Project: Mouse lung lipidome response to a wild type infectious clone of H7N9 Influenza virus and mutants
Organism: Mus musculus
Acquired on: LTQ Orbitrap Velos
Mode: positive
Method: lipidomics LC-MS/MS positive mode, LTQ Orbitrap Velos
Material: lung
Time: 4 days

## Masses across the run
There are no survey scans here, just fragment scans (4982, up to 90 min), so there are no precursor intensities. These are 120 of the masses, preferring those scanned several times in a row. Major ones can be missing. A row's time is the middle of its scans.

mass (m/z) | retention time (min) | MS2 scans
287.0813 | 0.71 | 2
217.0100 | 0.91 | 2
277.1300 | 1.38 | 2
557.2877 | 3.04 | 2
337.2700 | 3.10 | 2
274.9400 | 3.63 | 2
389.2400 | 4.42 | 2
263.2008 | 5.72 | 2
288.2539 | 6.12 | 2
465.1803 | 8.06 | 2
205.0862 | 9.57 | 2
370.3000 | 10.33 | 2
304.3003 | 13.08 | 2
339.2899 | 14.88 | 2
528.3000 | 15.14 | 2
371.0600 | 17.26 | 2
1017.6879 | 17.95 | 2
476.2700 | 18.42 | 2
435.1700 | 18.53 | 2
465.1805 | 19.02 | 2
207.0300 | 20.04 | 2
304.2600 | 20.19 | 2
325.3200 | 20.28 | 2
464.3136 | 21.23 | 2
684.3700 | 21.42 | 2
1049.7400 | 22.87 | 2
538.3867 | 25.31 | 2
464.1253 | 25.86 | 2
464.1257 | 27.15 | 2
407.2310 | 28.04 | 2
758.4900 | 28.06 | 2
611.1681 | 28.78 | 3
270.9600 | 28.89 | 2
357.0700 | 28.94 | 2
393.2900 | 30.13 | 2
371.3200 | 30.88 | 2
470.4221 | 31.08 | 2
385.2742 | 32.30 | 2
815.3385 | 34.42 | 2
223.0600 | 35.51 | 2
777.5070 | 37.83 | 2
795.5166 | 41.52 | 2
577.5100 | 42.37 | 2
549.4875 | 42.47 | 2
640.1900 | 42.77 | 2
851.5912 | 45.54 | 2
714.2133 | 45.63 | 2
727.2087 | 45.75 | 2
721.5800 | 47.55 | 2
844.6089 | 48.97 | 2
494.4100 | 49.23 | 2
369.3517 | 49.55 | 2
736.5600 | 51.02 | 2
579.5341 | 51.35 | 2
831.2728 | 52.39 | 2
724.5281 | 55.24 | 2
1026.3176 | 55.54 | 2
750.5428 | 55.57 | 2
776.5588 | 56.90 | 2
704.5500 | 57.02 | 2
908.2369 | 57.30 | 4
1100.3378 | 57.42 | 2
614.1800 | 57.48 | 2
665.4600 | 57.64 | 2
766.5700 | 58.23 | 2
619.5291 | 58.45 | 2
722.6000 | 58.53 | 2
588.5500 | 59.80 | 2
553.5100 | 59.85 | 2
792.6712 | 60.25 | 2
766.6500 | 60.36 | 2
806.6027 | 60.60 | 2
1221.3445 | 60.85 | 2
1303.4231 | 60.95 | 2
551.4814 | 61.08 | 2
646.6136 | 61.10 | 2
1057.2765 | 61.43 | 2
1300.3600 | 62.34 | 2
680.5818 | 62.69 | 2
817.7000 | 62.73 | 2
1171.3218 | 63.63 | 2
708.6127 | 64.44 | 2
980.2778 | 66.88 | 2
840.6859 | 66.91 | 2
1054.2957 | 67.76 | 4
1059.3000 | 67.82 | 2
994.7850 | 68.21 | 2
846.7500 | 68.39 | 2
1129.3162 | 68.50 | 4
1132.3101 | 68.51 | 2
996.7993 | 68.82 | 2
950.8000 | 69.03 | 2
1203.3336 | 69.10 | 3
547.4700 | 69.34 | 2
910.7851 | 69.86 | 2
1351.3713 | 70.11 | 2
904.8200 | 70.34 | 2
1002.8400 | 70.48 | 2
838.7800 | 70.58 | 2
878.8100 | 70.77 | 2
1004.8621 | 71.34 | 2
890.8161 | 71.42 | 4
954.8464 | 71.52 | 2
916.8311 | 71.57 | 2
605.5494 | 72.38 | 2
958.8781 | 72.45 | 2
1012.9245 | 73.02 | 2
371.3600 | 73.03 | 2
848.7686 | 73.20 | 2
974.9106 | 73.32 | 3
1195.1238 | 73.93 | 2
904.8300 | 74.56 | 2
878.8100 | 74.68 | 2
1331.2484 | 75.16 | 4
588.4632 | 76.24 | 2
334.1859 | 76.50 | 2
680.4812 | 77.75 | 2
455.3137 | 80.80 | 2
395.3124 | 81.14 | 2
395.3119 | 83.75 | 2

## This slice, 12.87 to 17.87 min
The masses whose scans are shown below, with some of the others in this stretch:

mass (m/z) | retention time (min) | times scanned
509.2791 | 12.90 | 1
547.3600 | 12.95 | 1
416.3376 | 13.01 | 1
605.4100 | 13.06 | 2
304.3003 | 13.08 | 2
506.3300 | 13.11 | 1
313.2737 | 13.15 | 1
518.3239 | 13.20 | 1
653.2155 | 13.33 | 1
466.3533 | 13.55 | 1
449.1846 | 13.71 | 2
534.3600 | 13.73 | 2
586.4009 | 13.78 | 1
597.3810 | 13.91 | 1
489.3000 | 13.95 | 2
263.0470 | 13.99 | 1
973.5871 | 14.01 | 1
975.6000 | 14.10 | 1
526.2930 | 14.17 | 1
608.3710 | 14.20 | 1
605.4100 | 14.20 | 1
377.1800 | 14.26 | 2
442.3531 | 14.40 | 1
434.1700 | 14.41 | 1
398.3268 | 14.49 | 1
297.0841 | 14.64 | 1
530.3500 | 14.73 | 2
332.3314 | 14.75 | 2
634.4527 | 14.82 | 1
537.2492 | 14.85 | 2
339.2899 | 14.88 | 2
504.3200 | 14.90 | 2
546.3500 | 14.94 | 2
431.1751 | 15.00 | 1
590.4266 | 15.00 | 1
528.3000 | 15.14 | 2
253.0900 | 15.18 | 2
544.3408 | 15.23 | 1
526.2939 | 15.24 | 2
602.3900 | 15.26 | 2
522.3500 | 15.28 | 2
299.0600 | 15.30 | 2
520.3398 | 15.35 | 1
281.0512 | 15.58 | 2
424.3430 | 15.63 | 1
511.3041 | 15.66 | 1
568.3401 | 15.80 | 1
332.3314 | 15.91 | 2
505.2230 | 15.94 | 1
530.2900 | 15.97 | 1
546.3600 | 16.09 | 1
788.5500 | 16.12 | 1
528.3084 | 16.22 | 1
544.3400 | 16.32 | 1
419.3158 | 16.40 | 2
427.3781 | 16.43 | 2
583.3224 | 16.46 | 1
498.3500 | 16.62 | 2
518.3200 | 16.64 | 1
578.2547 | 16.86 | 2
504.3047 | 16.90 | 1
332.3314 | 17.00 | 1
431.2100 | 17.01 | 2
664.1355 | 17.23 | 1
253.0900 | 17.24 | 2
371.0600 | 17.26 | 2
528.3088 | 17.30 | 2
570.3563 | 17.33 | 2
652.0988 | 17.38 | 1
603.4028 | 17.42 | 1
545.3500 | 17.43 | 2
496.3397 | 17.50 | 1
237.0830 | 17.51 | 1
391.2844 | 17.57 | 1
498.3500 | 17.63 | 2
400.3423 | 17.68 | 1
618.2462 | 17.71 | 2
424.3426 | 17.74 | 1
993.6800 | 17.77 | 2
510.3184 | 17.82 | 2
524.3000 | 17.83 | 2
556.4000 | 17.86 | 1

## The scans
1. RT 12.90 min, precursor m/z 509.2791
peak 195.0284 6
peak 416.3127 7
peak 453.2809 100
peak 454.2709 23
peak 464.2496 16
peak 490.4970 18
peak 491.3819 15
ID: Ion formula probably C29H43NaO4P+. This ion alone may not settle the call.

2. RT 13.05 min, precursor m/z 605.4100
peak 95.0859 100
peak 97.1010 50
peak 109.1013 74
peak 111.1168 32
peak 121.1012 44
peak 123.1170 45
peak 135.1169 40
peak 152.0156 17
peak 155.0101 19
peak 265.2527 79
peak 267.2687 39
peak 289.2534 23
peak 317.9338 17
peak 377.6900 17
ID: Low-mass fragments fit 135.1169 C10H15+, 123.1170 C9H15+, 121.1012 C9H13+, 111.1168 C8H15+, 109.1013 C8H13+, 97.1010 C7H13+, 95.0859 C7H11+. No confident formula. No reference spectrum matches.

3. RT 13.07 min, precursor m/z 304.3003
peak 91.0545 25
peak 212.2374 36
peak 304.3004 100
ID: [M]+ of C21H38N; probably Benzododecinium, CCCCCCCCCCCC[N+](C)(C)Cc1ccccc1 or a near isomer. Estimated probability 0.78.
Fragment ions: m/z 91.0545 C7H7+; m/z 212.2374 C14H30N+ loss of C7H8; m/z 304.3004 C21H38N+ precursor

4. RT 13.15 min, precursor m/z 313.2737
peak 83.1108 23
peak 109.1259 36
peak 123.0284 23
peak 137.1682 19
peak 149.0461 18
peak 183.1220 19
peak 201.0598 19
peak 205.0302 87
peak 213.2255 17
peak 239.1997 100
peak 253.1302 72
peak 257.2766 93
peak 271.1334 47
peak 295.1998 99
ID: Ion formula probably C19H37O3+. Much of the strong signal is not assigned to this ion.

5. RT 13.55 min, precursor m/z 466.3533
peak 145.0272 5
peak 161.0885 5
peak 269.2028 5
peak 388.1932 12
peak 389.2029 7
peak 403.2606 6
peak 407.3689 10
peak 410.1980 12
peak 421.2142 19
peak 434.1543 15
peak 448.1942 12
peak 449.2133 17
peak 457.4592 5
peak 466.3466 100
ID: No confident formula. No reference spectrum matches.

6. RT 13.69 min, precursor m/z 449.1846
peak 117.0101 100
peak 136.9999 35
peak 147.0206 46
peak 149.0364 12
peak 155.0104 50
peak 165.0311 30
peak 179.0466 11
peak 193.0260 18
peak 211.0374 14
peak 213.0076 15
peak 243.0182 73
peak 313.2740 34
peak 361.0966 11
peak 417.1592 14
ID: Mass differences fit CH4O to 417.1592. Tentative formulas, best first: C20H35O7P2+, score 0.68. Top candidate: [M+H]+ of C20H34O7P2. Assuming C20H35O7P2+: fragment formulas: 417.1592 C19H31O6P2+, 361.0966 C15H23O6P2+, 243.0182 C6H13O6P2+, 213.0076 C5H11O5P2+, 179.0466 C6H12O4P+, 165.0311 C5H10O4P+, 149.0364 C5H10O3P+, 147.0206 C5H8O3P+, 136.9999 C3H6O4P+. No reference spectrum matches.

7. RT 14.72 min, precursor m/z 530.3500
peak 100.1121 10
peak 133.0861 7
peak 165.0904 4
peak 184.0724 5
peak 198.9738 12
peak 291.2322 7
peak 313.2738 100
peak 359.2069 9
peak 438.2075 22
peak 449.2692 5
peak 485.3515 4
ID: Low-mass fragments fit 133.0861 C6H13O3+, 100.1121 C6H14N+. No confident formula. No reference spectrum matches.

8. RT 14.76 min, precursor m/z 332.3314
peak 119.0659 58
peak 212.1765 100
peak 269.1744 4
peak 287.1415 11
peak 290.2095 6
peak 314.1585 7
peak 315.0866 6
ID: Ion formula C23H42N+; adduct and structure open. A better scan would help confirm this. Much of the strong signal is not assigned to this ion.

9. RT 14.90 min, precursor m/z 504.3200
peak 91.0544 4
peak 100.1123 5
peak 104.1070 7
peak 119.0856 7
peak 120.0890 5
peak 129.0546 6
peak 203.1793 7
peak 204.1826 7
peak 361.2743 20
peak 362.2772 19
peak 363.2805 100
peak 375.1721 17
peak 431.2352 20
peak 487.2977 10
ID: Ion formula probably C29H47NO4P+. Estimated probability 0.67.
Ranked candidates for C29H43O4P [M+NH4]+: CC(C)(C)c1cc2c(c(C(C)(C)C)c1)OP(=O)(O)Oc1c(cc(C(C)(C)C)cc1C(C)(C)C)C2: 0.32; COP1(=O)Oc2c(cc(C(C)(C)C)cc2C(C)(C)C)-c2cc(C(C)(C)C)cc(C(C)(C)C)c2O1: 0.04; something else: 0.64
Fragment ions: m/z 91.0544 C7H7+; m/z 119.0856 C9H11+; m/z 203.1793 C15H23+; m/z 375.1721 C21H28O4P+ loss of C8H19N; m/z 431.2352 C25H36O4P+ loss of C4H11N; m/z 487.2977 C29H44O4P+ loss of NH3

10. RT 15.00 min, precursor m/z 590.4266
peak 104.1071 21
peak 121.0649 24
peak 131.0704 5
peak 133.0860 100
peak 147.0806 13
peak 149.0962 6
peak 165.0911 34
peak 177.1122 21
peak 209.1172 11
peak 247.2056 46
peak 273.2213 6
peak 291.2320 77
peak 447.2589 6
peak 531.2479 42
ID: Ion formula C31H60NO9+; adduct and structure open. Estimated probability 0.98.
Fragment ions: m/z 121.0649 C8H9O+; m/z 131.0704 C6H11O3+; m/z 147.0806 C10H11O+; m/z 149.0962 C10H13O+; m/z 165.0911 C10H13O2+; m/z 209.1172 C12H17O3+; m/z 247.2056 C17H27O+; m/z 273.2213 C19H29O+; m/z 291.2320 C19H31O2+; m/z 447.2589 C22H39O9+ loss of C9H21N

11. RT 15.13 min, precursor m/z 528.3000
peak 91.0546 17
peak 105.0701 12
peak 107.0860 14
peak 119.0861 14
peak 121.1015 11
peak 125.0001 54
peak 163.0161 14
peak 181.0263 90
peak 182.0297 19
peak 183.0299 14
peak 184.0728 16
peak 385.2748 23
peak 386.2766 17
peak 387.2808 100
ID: Mass differences fit C2H8NO4P to 387.2808. Low-mass fragments fit 121.1015 C9H13+, 119.0861 C9H11+, 107.0860 C8H11+, 105.0701 C8H9+, 91.0546 C7H7+. Possible markers: 91.0546 (benzyl or tropylium). No confident formula. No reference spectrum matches.

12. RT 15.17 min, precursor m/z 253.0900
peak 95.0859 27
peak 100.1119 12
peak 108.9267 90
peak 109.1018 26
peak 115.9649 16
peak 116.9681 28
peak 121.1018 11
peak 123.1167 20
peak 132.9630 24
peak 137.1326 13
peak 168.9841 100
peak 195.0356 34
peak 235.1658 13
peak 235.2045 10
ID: Low-mass fragments fit 123.1167 C9H15+, 121.1018 C9H13+, 109.1018 C8H13+, 95.0859 C7H11+. No confident formula. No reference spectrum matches.

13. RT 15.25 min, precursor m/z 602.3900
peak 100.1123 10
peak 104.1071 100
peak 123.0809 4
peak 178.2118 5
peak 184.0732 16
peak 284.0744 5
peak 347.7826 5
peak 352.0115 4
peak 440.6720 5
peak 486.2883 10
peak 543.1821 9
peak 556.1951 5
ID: Low-mass fragments fit 104.1071 C5H14NO+, 100.1123 C6H14N+. Possible markers: 104.1071 (choline). Tentative formulas, best first: C31H56NO10+, score 0.34. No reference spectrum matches.

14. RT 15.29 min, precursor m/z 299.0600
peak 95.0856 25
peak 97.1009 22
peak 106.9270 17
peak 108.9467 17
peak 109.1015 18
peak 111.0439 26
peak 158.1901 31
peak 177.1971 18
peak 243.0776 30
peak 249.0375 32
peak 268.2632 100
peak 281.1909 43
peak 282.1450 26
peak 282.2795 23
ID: Low-mass fragments fit 109.1015 C8H13+, 97.1009 C7H13+, 95.0856 C7H11+. No confident formula. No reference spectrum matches.

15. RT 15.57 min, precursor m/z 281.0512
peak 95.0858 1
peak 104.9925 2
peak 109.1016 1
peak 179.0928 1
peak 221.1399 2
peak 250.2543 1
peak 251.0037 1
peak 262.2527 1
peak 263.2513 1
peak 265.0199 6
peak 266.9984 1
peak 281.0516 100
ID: No confident formula. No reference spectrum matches.

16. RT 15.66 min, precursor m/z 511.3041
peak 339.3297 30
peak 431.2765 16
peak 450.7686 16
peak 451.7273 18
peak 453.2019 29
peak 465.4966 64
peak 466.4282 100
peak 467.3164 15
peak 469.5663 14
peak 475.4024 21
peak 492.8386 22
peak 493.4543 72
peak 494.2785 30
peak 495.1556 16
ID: Mass differences fit NH3 to 494.2785, CO2 to 467.3164. No confident formula. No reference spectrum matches.

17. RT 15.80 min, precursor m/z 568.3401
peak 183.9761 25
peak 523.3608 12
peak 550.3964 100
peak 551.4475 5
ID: Ion formula probably C28H52NNaO7P+. This ion alone may not settle the call. Much of the strong signal is not assigned to this ion.

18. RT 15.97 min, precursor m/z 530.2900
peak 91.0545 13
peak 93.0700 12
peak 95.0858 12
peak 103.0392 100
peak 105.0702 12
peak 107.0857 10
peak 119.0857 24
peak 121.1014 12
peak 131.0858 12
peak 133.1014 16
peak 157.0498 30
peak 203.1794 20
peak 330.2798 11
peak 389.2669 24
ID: Likely formula C26H44NO8P ([M+H]+, ion C26H45NO8P+). Estimated probability 0.98. Class: Glycerophospholipids.
Ranked candidates for C26H44NO8P [M+H]+: CCCCCC=CCC=CCC=CCC=CCCCC(=O)OCC(COP(=O)(O)OCCN)OC=O (in silico): 0.07; CCCCCC=CCC=CCC=CCC=CCCCC(=O)OC(COC=O)COP(=O)(O)OCCN (in silico): 0.06; something else: 0.87
Fragment ions: m/z 91.0545 C7H7+; m/z 93.0700 C7H9+; m/z 95.0858 C7H11+; m/z 103.0392 C4H7O3+; m/z 105.0702 C8H9+; m/z 107.0857 C8H11+; m/z 119.0857 C9H11+; m/z 121.1014 C9H13+; m/z 131.0858 C10H11+; m/z 133.1014 C10H13+; m/z 157.0498 C7H9O4+; m/z 203.1794 C15H23+; m/z 330.2798 C22H36NO+

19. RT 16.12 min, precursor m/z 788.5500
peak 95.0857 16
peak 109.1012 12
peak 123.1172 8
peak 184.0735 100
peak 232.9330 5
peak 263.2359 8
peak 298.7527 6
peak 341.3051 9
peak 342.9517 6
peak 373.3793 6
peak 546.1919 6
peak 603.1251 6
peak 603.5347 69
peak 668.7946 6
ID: Low-mass fragments fit 123.1172 C9H15+, 109.1012 C8H13+, 95.0857 C7H11+. No confident formula. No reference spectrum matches.

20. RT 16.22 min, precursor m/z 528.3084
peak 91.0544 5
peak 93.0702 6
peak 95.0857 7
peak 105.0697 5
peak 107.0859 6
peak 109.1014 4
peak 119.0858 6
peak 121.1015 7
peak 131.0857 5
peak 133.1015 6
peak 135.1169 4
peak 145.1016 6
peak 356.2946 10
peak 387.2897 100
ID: Lipid: LPE 22:5 (C27H46NO7P, [M+H]+).
Fragment ions: m/z 91.0544 C7H7+; m/z 93.0702 C7H9+; m/z 95.0857 C7H11+; m/z 105.0697 C8H9+; m/z 107.0859 C8H11+; m/z 109.1014 C8H13+; m/z 119.0858 C9H11+; m/z 121.1015 C9H13+; m/z 131.0857 C10H11+; m/z 133.1015 C10H13+; m/z 135.1169 C10H15+; m/z 145.1016 C11H13+; m/z 356.2946 C24H38NO+ loss of C3H9O6P; m/z 387.2897 C25H39O3+ loss of C2H8NO4P

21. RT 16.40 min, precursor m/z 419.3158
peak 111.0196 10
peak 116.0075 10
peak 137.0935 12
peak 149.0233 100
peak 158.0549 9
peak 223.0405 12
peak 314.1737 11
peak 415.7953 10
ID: Likely formula C26H42O4 ([M+H]+, ion C26H43O4+). Estimated probability 0.70.
Ranked candidates for C26H42O4 [M+H]+: Diisononyl phthalate, CC(C)CCCCCCOC(=O)c1ccccc1C(=O)OCCCCCCC(C)C: 0.17; Octyl decyl phthalate, CCCCCCCCCCOC(=O)c1ccccc1C(=O)OCCCCCCCC: 0.05; Dinonyl phthalate, CCCCCCCCCOC(=O)c1ccccc1C(=O)OCCCCCCCCC: 0.03; something else: 0.75
Fragment ions: m/z 149.0233 C8H5O3+

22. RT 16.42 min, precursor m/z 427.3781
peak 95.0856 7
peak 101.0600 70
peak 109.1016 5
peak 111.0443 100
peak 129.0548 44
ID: Likely formula C26H50O4 ([M+H]+, ion C26H51O4+). Estimated probability 0.97.
Ranked candidates for C26H50O4 [M+H]+: bis(8-methylnonyl) hexanedioate, CC(C)CCCCCCCOC(=O)CCCCC(=O)OCCCCCCCC(C)C: 0.21; didecyl hexanedioate, CCCCCCCCCCOC(=O)CCCCC(=O)OCCCCCCCCCC: 0.08; bis(5-methyl-2-propan-2-ylhexyl) hexanedioate, CC(C)CCC(COC(=O)CCCCC(=O)OCC(CCC(C)C)C(C)C)C(C)C: 0.03; something else: 0.68
Fragment ions: m/z 95.0856 C7H11+; m/z 101.0600 C5H9O2+; m/z 109.1016 C8H13+; m/z 111.0443 C6H7O2+; m/z 129.0548 C6H9O3+

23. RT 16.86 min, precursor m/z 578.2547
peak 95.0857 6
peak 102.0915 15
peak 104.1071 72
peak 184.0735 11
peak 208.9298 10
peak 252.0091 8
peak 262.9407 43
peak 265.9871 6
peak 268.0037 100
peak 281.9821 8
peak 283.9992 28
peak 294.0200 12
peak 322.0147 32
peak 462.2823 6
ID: Low-mass fragments fit 104.1071 C5H14NO+, 102.0915 C5H12NO+, 95.0857 C7H11+. Possible markers: 104.1071 (choline). No confident formula. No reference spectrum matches.

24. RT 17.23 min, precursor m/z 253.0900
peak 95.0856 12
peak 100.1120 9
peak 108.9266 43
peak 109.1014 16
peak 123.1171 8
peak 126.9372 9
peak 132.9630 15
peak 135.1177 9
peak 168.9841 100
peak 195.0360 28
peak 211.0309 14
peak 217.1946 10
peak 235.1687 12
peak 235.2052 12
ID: Low-mass fragments fit 135.1177 C10H15+, 123.1171 C9H15+, 109.1014 C8H13+, 95.0856 C7H11+. No confident formula. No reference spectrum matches.

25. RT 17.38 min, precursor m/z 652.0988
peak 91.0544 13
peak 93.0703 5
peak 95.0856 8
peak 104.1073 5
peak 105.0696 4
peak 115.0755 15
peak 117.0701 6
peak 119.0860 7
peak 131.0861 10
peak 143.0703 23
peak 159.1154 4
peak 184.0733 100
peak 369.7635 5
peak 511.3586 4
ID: Tentative formulas, best first: C23H26NO21+, score 0.63. Assuming C23H26NO21+: assigned ions: 143.0703 C7H11O3+, 131.0861 C10H11+, 119.0860 C9H11+, 117.0701 C9H9+, 115.0755 C6H11O2+, 105.0696 C8H9+, 104.1073 C5H14NO+, 95.0856 C7H11+, 93.0703 C7H9+, 91.0544 C7H7+. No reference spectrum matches.

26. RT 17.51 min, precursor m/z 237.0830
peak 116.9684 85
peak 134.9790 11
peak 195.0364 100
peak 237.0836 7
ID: Likely inorganic or metal-containing ion. Estimated probability 0.93.

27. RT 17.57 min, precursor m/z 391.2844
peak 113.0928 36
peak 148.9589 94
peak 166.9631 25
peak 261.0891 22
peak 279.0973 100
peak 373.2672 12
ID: Ion formula probably C24H39O4+. A better scan would help confirm this. Much of the strong signal is not assigned to this ion.

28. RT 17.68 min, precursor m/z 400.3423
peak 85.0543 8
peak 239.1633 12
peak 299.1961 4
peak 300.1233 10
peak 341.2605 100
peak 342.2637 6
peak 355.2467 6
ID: Ion formula probably C23H46NO4+. Much of the strong signal is not assigned to this ion.

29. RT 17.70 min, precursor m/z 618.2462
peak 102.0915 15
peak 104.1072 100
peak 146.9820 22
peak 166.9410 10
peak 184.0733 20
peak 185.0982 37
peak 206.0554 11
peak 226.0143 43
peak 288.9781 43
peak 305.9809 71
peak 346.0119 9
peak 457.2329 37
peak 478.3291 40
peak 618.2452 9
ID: Low-mass fragments fit 104.1072 C5H14NO+, 102.0915 C5H12NO+. Possible markers: 104.1072 (choline). No confident formula. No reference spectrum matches.

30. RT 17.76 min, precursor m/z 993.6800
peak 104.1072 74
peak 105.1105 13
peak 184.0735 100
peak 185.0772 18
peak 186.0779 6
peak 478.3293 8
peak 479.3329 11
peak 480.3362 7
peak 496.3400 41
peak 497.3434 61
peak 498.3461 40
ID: Ion formula probably C48H101N2O14P2+. The selected precursor is its M+2 isotope peak. Estimated probability 0.69.

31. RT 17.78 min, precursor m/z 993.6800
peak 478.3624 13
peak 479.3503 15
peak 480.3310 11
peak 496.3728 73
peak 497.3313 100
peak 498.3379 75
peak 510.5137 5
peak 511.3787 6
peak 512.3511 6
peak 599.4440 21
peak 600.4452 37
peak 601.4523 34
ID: Ion formula probably C48H101N2O14P2+. The selected precursor is its M+2 isotope peak. Estimated probability 0.76.

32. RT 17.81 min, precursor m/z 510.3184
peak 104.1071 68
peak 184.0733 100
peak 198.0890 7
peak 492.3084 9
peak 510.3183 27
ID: Tentatively the lipid LPC 16:1;O (C24H48NO8P, [M+H]+). Estimated probability 0.94.
Fragment ions: m/z 104.1071 C5H14NO+; m/z 184.0733 C5H15NO4P+; m/z 198.0890 C6H17NO4P+; m/z 492.3084 C24H47NO7P+ loss of H2O; m/z 510.3183 C24H49NO8P+ precursor

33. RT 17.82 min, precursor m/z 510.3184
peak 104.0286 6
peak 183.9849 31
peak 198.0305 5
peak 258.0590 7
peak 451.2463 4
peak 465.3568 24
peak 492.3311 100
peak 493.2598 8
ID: Ion formula C24H49NO8P+; adduct and structure open. A better scan would help confirm this. Much of the strong signal is not assigned to this ion.

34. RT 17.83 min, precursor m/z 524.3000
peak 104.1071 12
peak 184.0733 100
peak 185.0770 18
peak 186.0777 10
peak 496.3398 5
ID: Tentatively the lipid PC 16:1;O (C24H46NO9P, [M+H]+). Estimated probability 0.67.
Fragment ions: m/z 104.1071 C5H14NO+; m/z 184.0733 C5H15NO4P+

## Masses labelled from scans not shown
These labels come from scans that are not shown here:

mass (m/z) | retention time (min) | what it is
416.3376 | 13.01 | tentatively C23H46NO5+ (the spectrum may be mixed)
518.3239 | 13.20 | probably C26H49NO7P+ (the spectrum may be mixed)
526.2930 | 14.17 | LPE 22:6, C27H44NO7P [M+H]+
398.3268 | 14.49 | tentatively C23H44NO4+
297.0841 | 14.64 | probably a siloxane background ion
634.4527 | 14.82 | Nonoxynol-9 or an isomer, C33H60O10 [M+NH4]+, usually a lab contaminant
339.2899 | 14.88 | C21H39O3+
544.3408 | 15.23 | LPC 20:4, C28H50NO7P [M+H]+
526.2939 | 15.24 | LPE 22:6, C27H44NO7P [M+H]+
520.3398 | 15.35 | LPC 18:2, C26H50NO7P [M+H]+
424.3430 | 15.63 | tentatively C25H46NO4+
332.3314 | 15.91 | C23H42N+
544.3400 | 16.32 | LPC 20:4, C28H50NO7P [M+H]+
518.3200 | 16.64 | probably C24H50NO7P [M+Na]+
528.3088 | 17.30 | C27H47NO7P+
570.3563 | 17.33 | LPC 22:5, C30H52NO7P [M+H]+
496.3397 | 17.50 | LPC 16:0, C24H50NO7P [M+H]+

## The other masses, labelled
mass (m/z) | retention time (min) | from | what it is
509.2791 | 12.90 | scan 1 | tentatively C29H43NaO4P+
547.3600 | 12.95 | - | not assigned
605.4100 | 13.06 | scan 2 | not assigned
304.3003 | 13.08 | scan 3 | likely Benzododecinium or an isomer, C21H38N [M]+, usually a lab contaminant
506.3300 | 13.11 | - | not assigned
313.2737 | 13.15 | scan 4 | tentatively C19H37O3+ (the spectrum may be mixed)
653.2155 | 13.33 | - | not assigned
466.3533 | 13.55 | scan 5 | not assigned
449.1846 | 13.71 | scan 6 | not assigned
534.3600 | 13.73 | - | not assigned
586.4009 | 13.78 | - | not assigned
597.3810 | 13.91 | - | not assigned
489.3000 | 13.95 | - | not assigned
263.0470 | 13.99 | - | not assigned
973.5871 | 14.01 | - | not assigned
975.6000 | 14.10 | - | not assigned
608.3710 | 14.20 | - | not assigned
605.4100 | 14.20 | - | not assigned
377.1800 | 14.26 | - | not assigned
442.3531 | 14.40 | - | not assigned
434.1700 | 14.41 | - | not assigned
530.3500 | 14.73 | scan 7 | not assigned
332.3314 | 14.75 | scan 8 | probably C23H42N+ (the spectrum may be mixed)
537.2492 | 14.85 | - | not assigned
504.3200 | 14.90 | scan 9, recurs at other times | tentatively C29H47NO4P+ (perhaps background, or a peak's tail)
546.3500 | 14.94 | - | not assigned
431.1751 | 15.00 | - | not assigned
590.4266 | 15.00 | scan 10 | C31H60NO9+
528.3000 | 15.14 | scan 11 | not assigned
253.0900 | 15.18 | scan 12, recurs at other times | not assigned (perhaps background, or a peak's tail)
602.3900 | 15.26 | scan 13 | not assigned
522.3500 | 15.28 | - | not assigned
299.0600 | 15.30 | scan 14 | not assigned
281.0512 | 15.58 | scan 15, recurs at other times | not assigned (perhaps background, or a peak's tail)
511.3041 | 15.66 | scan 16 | not assigned
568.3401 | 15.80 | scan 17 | tentatively C28H52NNaO7P+ (the spectrum may be mixed)
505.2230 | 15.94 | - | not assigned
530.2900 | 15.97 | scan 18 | probably C26H44NO8P [M+H]+
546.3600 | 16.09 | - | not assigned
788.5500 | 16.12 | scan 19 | not assigned
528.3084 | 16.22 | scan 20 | LPE 22:5, C27H46NO7P [M+H]+
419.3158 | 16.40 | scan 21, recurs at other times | probably C26H42O4 [M+H]+ (perhaps background, or a peak's tail)
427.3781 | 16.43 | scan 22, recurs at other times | probably C26H50O4 [M+H]+ (perhaps background, or a peak's tail)
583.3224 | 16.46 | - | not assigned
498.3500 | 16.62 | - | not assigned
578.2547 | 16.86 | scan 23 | not assigned
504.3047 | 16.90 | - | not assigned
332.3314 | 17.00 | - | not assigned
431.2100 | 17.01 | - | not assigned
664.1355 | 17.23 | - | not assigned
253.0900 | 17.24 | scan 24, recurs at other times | not assigned (perhaps background, or a peak's tail)
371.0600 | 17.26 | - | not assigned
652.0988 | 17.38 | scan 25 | not assigned
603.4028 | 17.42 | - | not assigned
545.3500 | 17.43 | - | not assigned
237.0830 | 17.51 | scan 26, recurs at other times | probably an inorganic or metal-containing ion (perhaps background, or a peak's tail)
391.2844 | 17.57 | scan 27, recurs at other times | tentatively C24H39O4+ (the spectrum may be mixed) (perhaps background, or a peak's tail)
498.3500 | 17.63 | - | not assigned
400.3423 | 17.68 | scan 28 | tentatively C23H46NO4+ (the spectrum may be mixed)
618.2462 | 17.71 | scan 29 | not assigned
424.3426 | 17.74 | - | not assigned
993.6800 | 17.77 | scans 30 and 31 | perhaps an isotope peak of C48H101N2O14P2+
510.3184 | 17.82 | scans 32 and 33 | tentatively LPC 16:1;O, C24H48NO8P [M+H]+
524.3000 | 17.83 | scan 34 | tentatively PC 16:1;O, C24H46NO9P [M+H]+
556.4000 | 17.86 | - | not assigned